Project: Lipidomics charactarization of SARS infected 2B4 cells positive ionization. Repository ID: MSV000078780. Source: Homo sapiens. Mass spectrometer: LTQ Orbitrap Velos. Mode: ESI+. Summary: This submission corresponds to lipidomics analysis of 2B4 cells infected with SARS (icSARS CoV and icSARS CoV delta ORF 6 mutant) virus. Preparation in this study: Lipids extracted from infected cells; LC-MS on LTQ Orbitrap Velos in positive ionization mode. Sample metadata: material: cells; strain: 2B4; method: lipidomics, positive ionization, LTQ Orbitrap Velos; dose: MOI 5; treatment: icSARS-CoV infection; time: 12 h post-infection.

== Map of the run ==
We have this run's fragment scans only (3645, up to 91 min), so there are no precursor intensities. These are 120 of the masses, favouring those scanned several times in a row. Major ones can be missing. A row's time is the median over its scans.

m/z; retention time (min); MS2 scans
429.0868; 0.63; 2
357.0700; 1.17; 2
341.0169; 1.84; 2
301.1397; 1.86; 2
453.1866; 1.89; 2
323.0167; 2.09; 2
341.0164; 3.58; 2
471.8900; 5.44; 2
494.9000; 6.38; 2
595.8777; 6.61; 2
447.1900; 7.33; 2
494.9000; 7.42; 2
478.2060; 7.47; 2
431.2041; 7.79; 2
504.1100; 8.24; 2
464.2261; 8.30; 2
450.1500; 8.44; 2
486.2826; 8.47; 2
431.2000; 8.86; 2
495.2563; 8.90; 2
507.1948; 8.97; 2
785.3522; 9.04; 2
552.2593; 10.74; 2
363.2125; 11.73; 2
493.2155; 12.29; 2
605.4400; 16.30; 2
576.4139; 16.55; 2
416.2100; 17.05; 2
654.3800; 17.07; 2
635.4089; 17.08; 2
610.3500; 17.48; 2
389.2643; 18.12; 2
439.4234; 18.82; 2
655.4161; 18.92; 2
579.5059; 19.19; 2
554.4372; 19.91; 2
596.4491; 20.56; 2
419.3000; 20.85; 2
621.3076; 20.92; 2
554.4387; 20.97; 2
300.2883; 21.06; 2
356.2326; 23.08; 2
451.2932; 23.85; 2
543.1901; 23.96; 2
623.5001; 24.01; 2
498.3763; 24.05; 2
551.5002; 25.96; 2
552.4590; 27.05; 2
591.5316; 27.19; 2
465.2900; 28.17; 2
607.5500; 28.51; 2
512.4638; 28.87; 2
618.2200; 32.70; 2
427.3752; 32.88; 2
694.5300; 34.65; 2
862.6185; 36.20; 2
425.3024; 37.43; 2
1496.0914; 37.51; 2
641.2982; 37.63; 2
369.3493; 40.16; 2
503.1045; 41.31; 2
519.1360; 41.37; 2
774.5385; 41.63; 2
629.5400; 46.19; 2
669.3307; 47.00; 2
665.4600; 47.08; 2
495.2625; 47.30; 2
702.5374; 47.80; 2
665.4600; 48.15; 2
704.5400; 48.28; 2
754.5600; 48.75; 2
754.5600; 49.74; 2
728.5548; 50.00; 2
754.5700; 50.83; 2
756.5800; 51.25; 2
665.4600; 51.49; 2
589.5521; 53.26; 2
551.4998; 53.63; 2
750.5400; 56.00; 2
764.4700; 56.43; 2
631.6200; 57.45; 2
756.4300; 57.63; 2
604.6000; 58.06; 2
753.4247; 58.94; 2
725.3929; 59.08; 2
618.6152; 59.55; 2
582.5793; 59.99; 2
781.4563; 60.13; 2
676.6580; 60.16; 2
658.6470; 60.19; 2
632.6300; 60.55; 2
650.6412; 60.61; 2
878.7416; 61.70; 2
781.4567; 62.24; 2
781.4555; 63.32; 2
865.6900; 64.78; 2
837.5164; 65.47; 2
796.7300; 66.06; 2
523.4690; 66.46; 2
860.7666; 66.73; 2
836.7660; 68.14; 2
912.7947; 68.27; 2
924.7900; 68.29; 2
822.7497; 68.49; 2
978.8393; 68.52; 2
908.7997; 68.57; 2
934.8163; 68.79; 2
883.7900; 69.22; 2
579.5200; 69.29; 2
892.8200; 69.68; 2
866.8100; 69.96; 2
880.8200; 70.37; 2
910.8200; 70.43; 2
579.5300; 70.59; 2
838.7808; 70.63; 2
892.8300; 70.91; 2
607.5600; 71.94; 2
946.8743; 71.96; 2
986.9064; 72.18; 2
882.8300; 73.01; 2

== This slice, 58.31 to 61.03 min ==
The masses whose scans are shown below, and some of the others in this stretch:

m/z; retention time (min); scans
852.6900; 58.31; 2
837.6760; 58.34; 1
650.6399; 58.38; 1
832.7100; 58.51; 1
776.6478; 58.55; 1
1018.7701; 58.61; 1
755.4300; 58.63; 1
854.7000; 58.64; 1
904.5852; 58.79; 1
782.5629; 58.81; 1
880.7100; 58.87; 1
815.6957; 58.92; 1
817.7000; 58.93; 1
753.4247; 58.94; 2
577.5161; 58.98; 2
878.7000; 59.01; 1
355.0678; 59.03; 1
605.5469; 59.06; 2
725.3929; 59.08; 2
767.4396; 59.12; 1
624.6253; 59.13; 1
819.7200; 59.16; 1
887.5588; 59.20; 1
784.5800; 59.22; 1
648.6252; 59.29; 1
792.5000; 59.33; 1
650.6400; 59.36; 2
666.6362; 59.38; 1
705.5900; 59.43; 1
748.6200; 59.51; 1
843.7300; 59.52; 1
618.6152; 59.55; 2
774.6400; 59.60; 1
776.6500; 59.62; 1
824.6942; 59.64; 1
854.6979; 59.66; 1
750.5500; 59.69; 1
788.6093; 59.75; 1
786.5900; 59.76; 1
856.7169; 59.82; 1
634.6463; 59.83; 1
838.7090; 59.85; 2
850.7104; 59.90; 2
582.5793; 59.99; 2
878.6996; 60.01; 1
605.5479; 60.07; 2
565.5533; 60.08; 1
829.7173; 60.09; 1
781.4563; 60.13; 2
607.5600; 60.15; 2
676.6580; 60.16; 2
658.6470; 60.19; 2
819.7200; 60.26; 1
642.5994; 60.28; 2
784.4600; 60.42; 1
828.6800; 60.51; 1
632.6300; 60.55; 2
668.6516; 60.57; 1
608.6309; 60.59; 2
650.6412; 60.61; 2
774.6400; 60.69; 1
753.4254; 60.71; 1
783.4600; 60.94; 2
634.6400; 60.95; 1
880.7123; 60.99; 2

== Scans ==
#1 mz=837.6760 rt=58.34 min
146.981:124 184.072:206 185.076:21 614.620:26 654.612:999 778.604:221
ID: Mass differences fit C3H9N to 778.604. Likely the lipid SM 42:1;O2 (C47H95N2O6P, [M+Na]+). (p = 0.81)

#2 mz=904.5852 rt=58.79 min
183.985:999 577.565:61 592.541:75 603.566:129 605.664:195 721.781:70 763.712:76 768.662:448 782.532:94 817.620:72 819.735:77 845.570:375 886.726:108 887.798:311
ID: Ion formula probably C47H87NO13P+. (p = 0.58)

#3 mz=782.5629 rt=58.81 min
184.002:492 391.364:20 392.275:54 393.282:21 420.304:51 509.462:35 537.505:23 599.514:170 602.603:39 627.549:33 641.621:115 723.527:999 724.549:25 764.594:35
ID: A weak lead: PC 34:1, C42H82NO8P, [M+Na]+. This scan alone may not settle the call. (p = 0.53)

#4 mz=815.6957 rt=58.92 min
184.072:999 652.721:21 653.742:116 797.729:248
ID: SM 42:1;O2, C47H95N2O6P, [M+H]+; sphingomyelin by its class-specific fragments.

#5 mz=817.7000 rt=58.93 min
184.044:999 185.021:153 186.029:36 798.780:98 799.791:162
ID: Ion formula probably C47H96N2O6P+. The selected precursor is its M+2 isotope peak.

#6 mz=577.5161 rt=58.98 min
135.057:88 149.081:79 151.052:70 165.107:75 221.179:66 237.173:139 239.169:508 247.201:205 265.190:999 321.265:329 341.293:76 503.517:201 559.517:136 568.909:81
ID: Mass differences fit C2H2O3 to 503.517. Composition C37H69O4+; not identified further. This scan alone may not settle the call.

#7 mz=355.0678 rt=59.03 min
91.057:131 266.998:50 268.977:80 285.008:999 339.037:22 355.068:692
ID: Reads as siloxane background ion. (p = 0.95)

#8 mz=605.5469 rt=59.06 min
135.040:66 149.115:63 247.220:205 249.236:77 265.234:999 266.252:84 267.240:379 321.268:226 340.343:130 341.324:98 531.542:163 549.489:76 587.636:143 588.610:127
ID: Composition C39H73O4+; not identified further. This scan alone may not settle the call.

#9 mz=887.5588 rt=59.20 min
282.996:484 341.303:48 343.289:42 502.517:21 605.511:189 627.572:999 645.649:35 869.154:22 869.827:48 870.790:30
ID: Composition C45H85NaO13P+; not identified further. This scan alone may not settle the call.

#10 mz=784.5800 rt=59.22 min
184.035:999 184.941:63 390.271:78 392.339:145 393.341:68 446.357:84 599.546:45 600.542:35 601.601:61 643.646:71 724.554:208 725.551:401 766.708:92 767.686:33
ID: A weak lead: PC 36:3, C44H82NO8P, [M+H]+. (p = 0.58)

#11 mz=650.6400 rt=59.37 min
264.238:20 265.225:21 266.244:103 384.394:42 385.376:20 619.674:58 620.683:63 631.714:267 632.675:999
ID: Composition C42H84NO3+; not identified further. This scan alone may not settle the call. Some main peaks are unassigned, so the spectrum may be mixed.

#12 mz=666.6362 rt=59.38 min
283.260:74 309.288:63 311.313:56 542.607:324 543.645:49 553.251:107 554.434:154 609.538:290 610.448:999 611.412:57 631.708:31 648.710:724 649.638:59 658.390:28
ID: Ion formula probably C42H84NO4+. Some main peaks are unassigned, so the spectrum may be mixed.

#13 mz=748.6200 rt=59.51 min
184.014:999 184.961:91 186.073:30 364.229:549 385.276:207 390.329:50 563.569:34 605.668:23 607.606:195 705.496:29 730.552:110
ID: Ion formula probably C42H87NO7P+. This scan alone may not settle the call.

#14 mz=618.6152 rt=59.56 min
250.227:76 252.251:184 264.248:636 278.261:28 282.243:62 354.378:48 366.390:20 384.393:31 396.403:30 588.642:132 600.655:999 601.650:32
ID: Composition C41H80NO2+; not identified further. This scan alone may not settle the call. Some main peaks are unassigned, so the spectrum may be mixed.

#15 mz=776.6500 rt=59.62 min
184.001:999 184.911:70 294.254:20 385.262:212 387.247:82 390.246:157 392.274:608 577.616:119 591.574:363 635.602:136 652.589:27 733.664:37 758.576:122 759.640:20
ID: Ion formula probably C44H91NO7P+. This scan alone may not settle the call.

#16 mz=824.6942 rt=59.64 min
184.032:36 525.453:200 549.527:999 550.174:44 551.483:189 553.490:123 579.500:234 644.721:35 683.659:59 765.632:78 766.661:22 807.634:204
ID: Ion formula probably C49H94NO8+. This scan alone may not settle the call.

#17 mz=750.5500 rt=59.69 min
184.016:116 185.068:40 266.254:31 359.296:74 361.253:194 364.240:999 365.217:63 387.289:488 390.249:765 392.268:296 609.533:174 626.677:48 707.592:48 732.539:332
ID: Mass differences fit H2O to 732.539, C2H8NO4P to 609.533. No confident formula. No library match.

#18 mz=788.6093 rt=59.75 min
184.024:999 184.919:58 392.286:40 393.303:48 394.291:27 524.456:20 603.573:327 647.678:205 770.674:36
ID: Ion formula probably C44H87NO8P+. This scan alone may not settle the call.

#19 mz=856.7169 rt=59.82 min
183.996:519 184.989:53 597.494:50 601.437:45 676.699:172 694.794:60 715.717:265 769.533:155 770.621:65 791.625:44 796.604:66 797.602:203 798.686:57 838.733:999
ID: Ion formula probably C50H98NO9+. This scan alone may not settle the call. Some main peaks are unassigned, so the spectrum may be mixed.

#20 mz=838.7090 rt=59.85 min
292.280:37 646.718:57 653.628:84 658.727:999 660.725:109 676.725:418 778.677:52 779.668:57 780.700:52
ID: Composition C50H96NO8+; not identified further. This scan alone may not settle the call.

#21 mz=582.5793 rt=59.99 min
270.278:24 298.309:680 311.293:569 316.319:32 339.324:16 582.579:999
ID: Composition C37H76NO3+; not identified further. (p = 0.95)

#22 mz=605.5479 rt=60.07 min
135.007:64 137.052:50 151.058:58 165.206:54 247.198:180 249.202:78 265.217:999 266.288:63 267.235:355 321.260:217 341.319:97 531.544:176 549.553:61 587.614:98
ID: Composition C39H73O4+; not identified further. This scan alone may not settle the call.

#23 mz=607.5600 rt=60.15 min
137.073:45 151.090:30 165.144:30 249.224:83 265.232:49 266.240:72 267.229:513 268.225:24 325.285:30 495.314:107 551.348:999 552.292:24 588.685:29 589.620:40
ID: Ion formula probably C39H75O4+. This scan alone may not settle the call.

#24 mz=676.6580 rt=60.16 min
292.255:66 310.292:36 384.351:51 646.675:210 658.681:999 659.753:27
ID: Reads as inorganic or metal-containing ion. (p = 0.80)

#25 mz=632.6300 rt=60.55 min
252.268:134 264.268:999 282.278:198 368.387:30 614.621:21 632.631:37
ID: Composition C42H82NO2+; not identified further. (p = 1.00) Likely class: Sphingolipids.

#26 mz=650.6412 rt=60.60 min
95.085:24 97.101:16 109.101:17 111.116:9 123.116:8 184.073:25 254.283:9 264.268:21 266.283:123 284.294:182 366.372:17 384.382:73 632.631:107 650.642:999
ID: Composition C42H84NO3+; not identified further. (p = 1.00) Likely class: Sphingolipids.

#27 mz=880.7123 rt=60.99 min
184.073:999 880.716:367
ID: Lipid PC O-44:4 (C52H98NO7P, [M+H]+); chains and positions are not fixed. (p = 0.91)

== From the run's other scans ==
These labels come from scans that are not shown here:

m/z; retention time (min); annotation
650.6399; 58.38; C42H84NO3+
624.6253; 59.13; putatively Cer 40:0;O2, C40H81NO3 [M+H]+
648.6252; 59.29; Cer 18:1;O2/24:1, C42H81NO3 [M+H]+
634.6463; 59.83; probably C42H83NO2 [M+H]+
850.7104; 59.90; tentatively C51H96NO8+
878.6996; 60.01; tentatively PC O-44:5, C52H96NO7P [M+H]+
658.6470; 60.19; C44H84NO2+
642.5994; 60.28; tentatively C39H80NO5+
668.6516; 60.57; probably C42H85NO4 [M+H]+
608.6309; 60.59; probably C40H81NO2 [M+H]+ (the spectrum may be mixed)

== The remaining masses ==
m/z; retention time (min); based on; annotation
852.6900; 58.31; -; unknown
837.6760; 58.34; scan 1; likely SM 42:1;O2, C47H95N2O6P [M+Na]+
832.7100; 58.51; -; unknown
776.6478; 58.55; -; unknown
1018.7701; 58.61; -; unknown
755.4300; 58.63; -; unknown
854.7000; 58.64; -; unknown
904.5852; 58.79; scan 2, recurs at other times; tentatively C47H87NO13P+ (perhaps background, or a peak's tail)
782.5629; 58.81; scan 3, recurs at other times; tentatively PC 34:1, C42H82NO8P [M+Na]+ (perhaps background, or a peak's tail)
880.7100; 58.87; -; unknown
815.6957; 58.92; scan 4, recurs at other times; SM 42:1;O2, C47H95N2O6P [M+H]+ (perhaps background, or a peak's tail)
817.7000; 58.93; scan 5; perhaps an isotope peak of C47H96N2O6P+
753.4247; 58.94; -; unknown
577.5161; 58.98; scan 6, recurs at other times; probably C37H69O4+ (perhaps background, or a peak's tail)
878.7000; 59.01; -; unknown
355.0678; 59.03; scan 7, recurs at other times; probably a siloxane background ion (perhaps background, or a peak's tail)
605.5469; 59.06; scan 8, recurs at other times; probably C39H73O4+ (perhaps background, or a peak's tail)
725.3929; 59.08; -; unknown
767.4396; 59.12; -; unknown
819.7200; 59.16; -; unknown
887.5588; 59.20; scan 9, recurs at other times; probably C45H85NaO13P+ (perhaps background, or a peak's tail)
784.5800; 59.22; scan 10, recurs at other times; tentatively PC 36:3, C44H82NO8P [M+H]+ (perhaps background, or a peak's tail)
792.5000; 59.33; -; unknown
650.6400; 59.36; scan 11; probably C42H84NO3+ (the spectrum may be mixed)
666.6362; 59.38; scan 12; tentatively C42H84NO4+ (the spectrum may be mixed)
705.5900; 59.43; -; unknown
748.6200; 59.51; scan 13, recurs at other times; tentatively C42H87NO7P+ (perhaps background, or a peak's tail)
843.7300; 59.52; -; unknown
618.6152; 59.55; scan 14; probably C41H80NO2+ (the spectrum may be mixed)
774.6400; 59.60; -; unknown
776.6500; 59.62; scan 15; tentatively C44H91NO7P+
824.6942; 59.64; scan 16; tentatively C49H94NO8+
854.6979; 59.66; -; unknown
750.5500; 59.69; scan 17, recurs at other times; unknown (perhaps background, or a peak's tail)
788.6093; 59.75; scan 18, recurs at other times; tentatively C44H87NO8P+ (perhaps background, or a peak's tail)
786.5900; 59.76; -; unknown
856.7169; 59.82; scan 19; tentatively C50H98NO9+ (the spectrum may be mixed)
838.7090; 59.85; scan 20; probably C50H96NO8+
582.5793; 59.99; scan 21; C37H76NO3+
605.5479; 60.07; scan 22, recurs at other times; probably C39H73O4+ (perhaps background, or a peak's tail)
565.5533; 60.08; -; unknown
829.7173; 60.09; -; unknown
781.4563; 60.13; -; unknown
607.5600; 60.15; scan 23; tentatively C39H75O4+
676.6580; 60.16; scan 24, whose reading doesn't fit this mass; unknown
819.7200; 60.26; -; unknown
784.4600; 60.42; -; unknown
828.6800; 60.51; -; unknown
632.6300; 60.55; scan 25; C42H82NO2+
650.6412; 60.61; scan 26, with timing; probably [M+H-H2O]+ of the molecule that gives 668.6516 (C42H85NO4)
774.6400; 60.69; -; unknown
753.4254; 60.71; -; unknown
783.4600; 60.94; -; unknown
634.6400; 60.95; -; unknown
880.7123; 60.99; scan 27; PC O-44:4, C52H98NO7P [M+H]+

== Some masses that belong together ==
- At 60.57 min, 2 masses probably come from one molecule, C42H85NO4: 668.6516 [M+H]+ and 650.6412 [M+H-H2O]+.